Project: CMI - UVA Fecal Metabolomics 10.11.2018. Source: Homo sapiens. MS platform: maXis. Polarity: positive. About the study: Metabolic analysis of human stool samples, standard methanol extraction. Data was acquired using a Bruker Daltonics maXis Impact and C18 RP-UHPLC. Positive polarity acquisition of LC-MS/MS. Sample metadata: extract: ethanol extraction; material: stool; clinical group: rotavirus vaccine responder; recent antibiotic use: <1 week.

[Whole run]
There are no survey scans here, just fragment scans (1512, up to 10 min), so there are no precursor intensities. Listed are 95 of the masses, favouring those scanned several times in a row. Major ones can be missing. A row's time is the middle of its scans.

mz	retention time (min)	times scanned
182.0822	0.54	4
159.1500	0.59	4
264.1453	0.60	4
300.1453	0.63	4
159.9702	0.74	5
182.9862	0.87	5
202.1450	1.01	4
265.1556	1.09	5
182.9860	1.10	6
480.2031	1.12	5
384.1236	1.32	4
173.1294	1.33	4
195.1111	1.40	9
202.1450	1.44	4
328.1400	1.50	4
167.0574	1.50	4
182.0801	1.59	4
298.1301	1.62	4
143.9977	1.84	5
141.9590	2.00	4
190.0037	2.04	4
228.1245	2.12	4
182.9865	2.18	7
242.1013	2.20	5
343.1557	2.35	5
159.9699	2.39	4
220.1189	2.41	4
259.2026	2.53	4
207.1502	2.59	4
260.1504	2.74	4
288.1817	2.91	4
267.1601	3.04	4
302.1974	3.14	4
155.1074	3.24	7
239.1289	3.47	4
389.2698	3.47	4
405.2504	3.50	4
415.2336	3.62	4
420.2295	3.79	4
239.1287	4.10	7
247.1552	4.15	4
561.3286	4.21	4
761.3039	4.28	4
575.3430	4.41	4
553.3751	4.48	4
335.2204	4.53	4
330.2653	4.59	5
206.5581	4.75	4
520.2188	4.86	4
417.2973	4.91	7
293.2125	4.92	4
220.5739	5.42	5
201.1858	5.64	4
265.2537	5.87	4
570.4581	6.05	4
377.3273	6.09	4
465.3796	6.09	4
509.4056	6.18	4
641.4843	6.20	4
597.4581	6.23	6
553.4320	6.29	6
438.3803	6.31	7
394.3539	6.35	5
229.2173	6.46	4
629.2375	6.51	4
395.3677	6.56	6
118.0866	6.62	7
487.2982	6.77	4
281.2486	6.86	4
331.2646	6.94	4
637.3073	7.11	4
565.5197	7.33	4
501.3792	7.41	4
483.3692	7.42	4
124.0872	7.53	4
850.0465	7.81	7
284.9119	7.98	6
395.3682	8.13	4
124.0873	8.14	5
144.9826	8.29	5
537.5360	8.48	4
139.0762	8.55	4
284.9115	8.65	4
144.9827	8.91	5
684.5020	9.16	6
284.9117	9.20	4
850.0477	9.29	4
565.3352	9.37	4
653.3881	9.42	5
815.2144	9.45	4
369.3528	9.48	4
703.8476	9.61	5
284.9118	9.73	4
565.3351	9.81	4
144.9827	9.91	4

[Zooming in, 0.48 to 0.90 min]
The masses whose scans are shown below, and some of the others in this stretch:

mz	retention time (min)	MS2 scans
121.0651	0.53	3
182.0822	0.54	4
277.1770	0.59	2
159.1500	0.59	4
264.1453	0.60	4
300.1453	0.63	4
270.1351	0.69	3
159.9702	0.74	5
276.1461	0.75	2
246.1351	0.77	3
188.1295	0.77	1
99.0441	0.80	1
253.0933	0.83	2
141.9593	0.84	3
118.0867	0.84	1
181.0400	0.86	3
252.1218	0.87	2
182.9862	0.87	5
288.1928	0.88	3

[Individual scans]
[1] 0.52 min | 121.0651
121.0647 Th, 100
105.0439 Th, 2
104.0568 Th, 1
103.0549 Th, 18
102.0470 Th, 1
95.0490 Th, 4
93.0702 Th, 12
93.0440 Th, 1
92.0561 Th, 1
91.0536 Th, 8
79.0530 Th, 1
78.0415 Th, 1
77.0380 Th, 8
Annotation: Ion formula C8H9O+; adduct and structure open.
Fragment ions:
- 121.0647: precursor
- 103.0549: C8H7+
- 95.0490: C6H7O+
- 93.0702: C7H9+
- 91.0536: C7H7+
- 77.0380: C6H5+

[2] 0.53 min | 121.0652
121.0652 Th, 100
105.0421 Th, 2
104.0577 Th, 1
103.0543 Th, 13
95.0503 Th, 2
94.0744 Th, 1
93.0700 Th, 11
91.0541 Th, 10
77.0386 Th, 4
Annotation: Ion formula C8H9O+; adduct and structure open.
Fragment ions:
- 121.0652: precursor
- 103.0543: C8H7+
- 95.0503: C6H7O+
- 93.0700: C7H9+
- 91.0541: C7H7+
- 77.0386: C6H5+

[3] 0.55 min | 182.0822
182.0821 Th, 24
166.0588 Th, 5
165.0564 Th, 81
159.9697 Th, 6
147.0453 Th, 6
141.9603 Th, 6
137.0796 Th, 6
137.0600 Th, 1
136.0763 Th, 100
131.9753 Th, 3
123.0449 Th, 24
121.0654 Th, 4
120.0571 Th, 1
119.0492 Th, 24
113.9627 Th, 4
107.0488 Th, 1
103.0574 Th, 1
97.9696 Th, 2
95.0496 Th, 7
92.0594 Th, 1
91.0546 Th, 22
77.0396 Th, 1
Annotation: Ion formula C9H12NO3+; adduct and structure open. Class: Carboxylic acids and derivatives.
Fragment ions:
- 182.0821: precursor
- 147.0453: C9H7O2+
- 136.0763: C8H10NO+
- 123.0449: C7H7O2+
- 119.0492: C8H7O+
- 95.0496: C6H7O+
- 91.0546: C7H7+

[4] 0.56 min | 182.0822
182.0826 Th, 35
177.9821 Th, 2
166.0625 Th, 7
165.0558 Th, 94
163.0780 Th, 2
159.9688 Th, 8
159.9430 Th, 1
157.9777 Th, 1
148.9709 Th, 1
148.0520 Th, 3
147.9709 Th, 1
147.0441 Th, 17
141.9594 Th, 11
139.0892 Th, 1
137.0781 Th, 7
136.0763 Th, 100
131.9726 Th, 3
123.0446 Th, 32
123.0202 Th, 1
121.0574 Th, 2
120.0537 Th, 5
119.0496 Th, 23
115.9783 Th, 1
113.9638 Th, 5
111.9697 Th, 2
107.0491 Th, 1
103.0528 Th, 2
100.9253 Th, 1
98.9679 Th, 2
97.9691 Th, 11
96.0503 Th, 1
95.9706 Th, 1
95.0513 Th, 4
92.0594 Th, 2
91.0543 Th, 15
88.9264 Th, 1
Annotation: C9H11NO3, seen as [M+H]+. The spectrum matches Tyrosine, NC(Cc1ccc(O)cc1)C(=O)O (MSI level 2). Belongs to Organic acids and derivatives > Carboxylic acids and derivatives.
Fragment ions:
- 182.0826: precursor
- 165.0558: C9H9O3+
- 147.0441: C9H7O2+
- 136.0763: C8H10NO+
- 123.0446: C7H7O2+
- 119.0496: C8H7O+
- 107.0491: C7H7O+
- 91.0543: C7H7+

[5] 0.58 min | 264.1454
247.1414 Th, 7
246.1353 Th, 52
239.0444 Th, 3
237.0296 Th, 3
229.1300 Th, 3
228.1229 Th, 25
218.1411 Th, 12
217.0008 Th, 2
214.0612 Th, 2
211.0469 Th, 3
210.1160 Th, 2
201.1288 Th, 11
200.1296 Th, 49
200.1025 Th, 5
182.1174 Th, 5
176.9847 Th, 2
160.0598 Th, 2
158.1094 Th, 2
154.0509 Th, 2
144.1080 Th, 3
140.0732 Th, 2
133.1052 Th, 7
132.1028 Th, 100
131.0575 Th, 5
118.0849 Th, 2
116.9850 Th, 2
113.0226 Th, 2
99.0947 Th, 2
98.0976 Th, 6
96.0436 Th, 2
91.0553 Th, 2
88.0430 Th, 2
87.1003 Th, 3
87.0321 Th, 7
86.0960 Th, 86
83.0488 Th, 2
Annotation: C11H22NO6+; most likely C11H21NO6 as [M+H]+. No structure assigned. Class: Carboxylic acids and derivatives.
Fragment ions:
- 246.1353: C11H20NO5+
- 228.1229: C11H18NO4+
- 200.1296: C10H18NO3+
- 182.1174: C10H16NO2+
- 132.1028: C6H14NO2+
- 98.0976: C6H12N+
- 86.0960: C5H12N+
Candidates for C11H21NO6 [M+H]+, with the chance of each:
- CC(C)CC(NCC(=O)C(O)C(O)CO)C(=O)O, p=0.08
- CC(C)CC(NC1OC(CO)C(O)C1O)C(=O)O (in silico), p=0.03
- CC(C)CC(NC(=O)CC(O)C(O)CO)C(=O)O (in silico), p=0.03
- none of these, p=0.86

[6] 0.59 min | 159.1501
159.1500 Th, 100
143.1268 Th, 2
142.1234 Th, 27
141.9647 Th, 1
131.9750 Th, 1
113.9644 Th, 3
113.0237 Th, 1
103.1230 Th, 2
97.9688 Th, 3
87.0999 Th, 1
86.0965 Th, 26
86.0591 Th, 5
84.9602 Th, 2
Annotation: C3:0 Cadaverine, CCC(=O)NCCCCCN; C8H18N2O, [M+H]+. No standard was run. Class: Carboxylic acids and derivatives.
Fragment ions:
- 159.1500: precursor
- 142.1234: C8H16NO+
- 103.1230: C5H15N2+ (*NCCCCCN)
- 86.0965: C5H12N+ (*CCCCCN)
Candidates for C8H18N2O [M+H]+, with the chance of each:
- C3:0 Cadaverine, CCC(=O)NCCCCCN, p=0.96
- none of these, p=0.04

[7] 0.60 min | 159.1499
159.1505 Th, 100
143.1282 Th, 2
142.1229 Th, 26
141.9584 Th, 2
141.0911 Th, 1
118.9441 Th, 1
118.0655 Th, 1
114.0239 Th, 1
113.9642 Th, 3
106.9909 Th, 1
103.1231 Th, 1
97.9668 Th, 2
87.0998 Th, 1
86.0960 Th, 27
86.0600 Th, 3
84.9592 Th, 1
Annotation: C3:0 Cadaverine, CCC(=O)NCCCCCN; C8H18N2O, [M+H]+. No standard was run. Class: Carboxylic acids and derivatives.
Fragment ions:
- 159.1505: precursor
- 142.1229: C8H16NO+
- 103.1231: C5H15N2+ (*NCCCCCN)
- 86.0960: C5H12N+ (*CCCCCN)
- 86.0600: C4H8NO+ (*CNC(=O)CC)
Candidates for C8H18N2O [M+H]+, with the chance of each:
- C3:0 Cadaverine, CCC(=O)NCCCCCN, p=0.95
- none of these, p=0.05

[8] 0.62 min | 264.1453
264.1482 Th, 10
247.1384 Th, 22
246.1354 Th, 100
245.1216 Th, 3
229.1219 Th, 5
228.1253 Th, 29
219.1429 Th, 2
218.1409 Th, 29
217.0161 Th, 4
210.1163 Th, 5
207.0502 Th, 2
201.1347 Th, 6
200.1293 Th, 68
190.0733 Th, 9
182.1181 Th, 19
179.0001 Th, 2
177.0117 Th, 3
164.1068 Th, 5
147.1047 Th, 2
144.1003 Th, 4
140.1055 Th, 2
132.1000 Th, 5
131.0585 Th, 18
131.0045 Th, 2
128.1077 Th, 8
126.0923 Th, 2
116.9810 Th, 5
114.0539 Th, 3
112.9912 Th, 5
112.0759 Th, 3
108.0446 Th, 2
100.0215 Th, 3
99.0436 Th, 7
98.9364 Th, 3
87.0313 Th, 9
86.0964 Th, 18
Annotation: C11H22NO6+; most likely C11H21NO6 as [M+H]+. No structure assigned. Class: Carboxylic acids and derivatives.
Fragment ions:
- 246.1354: C11H20NO5+
- 200.1293: C10H18NO3+
- 182.1181: C10H16NO2+
- 164.1068: C10H14NO+
- 128.1077: C7H14NO+
- 99.0436: C5H7O2+
- 86.0964: C5H12N+
Candidates for C11H21NO6 [M+H]+, with the chance of each:
- CC(C)CC(NCC(=O)C(O)C(O)CO)C(=O)O, p=0.19
- CC(C)CC(NCC1(O)OCC(O)C1O)C(=O)O (in silico), p=0.11
- CCC(C)C(NCC(=O)C(O)C(O)CO)C(=O)O, p=0.04
- none of these, p=0.66

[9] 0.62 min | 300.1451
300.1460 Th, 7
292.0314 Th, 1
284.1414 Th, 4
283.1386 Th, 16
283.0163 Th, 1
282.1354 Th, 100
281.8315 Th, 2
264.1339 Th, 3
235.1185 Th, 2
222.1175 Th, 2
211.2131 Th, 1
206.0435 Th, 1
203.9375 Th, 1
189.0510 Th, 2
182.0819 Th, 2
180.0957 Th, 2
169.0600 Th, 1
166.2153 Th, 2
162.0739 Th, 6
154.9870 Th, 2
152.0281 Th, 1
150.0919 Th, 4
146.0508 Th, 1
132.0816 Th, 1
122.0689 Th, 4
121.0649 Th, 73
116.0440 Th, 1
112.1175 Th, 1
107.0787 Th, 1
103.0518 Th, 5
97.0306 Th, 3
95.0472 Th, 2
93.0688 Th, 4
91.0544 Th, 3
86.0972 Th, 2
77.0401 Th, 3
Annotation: C14H22NO6+; most likely C14H21NO6 as [M+H]+. No structure assigned.
Fragment ions:
- 300.1460: precursor
- 282.1354: C14H20NO5+
- 150.0919: C9H12NO+
- 121.0649: C8H9O+
Candidates for C14H21NO6 [M+H]+, with the chance of each:
- Oc1ccc(CCNCC2(O)OCC(O)C(O)C2O)cc1 (in silico), p=0.06
- OCC1OC(O)(CNCCc2ccc(O)cc2)C(O)C1O (in silico), p=0.05
- none of these, p=0.89

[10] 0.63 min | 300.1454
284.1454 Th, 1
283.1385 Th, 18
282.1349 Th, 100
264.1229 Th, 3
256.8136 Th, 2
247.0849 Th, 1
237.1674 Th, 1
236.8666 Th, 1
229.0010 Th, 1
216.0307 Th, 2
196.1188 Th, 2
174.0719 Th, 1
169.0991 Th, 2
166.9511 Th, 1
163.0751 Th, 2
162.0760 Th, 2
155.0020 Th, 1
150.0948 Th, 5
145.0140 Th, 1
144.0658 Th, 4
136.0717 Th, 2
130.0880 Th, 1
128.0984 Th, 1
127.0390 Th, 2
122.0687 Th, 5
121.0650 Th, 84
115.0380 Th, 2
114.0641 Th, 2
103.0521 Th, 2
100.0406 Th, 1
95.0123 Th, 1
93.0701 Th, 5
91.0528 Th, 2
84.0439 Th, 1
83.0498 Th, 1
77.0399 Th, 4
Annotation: C14H22NO6+; most likely C14H21NO6 as [M+H]+. No structure assigned.
Fragment ions:
- 282.1349: C14H20NO5+
- 144.0658: C6H10NO3+
- 121.0650: C8H9O+
- 93.0701: C7H9+
Candidates for C14H21NO6 [M+H]+, with the chance of each:
- Oc1ccc(CCNCC2(O)OCC(O)C(O)C2O)cc1 (in silico), p=0.06
- OCC1OC(O)(CNCCc2ccc(O)cc2)C(O)C1O (in silico), p=0.05
- none of these, p=0.89

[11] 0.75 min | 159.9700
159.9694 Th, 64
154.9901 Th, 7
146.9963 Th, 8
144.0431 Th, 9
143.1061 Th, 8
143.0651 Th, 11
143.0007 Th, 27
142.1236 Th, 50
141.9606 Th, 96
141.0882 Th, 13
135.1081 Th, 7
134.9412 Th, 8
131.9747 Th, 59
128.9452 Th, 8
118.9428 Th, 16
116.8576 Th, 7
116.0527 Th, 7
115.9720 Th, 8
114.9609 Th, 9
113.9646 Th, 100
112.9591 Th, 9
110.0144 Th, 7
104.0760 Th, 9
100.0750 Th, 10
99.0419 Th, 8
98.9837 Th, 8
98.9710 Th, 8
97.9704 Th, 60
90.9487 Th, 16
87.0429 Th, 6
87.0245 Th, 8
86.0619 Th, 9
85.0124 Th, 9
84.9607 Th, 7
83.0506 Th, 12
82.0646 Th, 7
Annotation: Best ion formula, uncertain: C4H2NO4S+. A better scan would help confirm this.
Fragment ions:
- 159.9694: precursor
- 141.9606: C4NO3S+
- 131.9747: C3H2NO3S+
- 113.9646: C3NO2S+
- 97.9704: C3NOS+

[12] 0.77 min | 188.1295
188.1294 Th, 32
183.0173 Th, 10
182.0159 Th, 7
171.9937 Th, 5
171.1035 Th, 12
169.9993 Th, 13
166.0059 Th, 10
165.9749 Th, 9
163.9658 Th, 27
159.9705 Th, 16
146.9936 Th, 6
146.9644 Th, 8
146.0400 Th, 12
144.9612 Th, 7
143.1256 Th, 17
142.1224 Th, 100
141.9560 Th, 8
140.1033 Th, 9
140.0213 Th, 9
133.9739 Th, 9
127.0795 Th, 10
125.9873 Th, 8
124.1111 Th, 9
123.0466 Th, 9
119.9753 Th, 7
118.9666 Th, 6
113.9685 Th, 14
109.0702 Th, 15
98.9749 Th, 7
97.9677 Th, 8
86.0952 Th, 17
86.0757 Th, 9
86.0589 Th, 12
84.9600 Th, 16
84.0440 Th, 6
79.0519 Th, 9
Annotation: Best ion formula, uncertain: C9H18NO3+.

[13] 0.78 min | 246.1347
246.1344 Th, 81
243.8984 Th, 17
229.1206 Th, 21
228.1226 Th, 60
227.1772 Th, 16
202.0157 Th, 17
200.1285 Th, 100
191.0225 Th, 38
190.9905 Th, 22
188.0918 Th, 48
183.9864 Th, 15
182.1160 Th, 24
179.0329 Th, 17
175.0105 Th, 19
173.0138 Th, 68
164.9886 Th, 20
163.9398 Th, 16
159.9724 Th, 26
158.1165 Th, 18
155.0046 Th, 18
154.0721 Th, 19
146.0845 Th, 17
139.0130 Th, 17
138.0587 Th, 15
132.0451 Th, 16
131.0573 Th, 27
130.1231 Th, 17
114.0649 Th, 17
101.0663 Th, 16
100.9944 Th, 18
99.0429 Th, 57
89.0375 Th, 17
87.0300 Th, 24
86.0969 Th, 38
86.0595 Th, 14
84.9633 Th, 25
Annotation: Ion formula C11H20NO5+; adduct and structure open.

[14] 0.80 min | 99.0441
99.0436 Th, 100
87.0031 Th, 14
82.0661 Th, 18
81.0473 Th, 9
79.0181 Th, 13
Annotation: Ion formula C5H7O2+; adduct and structure open. A better scan would help confirm this.

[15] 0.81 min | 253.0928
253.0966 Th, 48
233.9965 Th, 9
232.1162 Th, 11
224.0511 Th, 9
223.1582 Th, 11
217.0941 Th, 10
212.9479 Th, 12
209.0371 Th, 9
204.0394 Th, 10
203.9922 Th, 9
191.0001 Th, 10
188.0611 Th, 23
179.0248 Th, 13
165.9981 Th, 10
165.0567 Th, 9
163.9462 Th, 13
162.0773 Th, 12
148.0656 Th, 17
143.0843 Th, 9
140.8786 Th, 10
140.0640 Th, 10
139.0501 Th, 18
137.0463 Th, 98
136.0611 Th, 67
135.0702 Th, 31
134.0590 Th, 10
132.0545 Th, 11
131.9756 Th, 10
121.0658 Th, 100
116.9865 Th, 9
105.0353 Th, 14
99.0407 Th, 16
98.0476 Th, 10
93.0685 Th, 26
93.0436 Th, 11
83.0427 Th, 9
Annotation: By mass alone: 139.0501 C6H7N2O2+, 137.0463 C5H5N4O+.

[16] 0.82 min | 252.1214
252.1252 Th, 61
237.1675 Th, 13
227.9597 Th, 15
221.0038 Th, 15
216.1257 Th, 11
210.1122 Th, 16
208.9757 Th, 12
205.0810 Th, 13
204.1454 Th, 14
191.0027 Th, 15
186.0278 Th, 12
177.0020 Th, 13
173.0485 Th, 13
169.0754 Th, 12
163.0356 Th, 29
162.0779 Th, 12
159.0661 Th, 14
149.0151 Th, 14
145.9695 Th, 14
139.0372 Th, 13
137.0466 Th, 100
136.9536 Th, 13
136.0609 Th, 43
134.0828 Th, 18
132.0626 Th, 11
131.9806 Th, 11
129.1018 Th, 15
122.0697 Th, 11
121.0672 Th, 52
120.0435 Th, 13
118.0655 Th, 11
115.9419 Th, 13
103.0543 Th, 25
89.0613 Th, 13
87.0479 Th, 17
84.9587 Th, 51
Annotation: By mass alone: 162.0779 C7H8N5+, 118.0655 C8H8N+, 103.0543 C8H7+.

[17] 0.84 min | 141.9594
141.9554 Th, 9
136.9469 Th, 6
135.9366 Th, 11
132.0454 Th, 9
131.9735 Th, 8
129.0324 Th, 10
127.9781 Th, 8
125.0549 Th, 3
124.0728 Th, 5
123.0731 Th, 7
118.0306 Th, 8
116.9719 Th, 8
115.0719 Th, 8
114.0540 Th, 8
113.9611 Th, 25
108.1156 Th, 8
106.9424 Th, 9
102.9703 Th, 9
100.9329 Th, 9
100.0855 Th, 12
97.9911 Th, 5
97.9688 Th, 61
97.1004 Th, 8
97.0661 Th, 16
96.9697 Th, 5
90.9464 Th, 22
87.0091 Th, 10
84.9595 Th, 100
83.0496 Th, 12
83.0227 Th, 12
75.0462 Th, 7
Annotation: Best ion formula, uncertain: C4NO3S+. Another ion of the same compound would help confirm this. Much of the strong signal is not assigned to this ion.

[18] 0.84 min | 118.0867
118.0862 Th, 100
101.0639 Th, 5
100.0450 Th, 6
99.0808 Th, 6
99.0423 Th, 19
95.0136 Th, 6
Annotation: Best ion formula, uncertain: C5H12NO2+.

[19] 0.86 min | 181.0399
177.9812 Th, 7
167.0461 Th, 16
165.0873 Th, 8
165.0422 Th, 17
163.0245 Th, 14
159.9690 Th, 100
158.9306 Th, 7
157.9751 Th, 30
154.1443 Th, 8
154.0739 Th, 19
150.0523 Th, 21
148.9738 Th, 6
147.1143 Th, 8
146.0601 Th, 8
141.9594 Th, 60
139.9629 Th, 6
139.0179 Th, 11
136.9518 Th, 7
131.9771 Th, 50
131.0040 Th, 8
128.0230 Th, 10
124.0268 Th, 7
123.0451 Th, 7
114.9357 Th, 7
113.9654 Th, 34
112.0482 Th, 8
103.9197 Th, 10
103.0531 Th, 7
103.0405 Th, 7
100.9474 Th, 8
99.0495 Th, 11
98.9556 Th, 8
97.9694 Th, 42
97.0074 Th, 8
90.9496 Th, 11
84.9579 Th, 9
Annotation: Reads as inorganic or metal-containing ion. A better scan would help confirm this.

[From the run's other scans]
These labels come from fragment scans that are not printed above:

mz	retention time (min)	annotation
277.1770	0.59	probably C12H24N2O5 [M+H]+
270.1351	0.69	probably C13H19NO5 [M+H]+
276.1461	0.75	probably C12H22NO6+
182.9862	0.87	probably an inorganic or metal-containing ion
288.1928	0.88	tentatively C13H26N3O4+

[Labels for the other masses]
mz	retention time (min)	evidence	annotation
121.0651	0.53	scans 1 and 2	C8H9O+
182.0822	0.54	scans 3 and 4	putatively Tyrosine, C9H11NO3 [M+H]+
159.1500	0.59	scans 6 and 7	C3:0 Cadaverine, C8H18N2O [M+H]+
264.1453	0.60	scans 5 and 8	probably C11H21NO6 [M+H]+
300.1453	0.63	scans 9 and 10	probably C14H21NO6 [M+H]+
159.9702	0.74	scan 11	tentatively C4H2NO4S+
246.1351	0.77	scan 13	probably C11H20NO5+
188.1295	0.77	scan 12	tentatively C9H18NO3+
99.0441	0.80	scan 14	probably C5H7O2+
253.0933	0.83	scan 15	not assigned
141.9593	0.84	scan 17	tentatively C4NO3S+ (the spectrum may be mixed)
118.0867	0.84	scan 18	tentatively C5H12NO2+
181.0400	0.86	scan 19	probably an inorganic or metal-containing ion
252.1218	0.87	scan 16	not assigned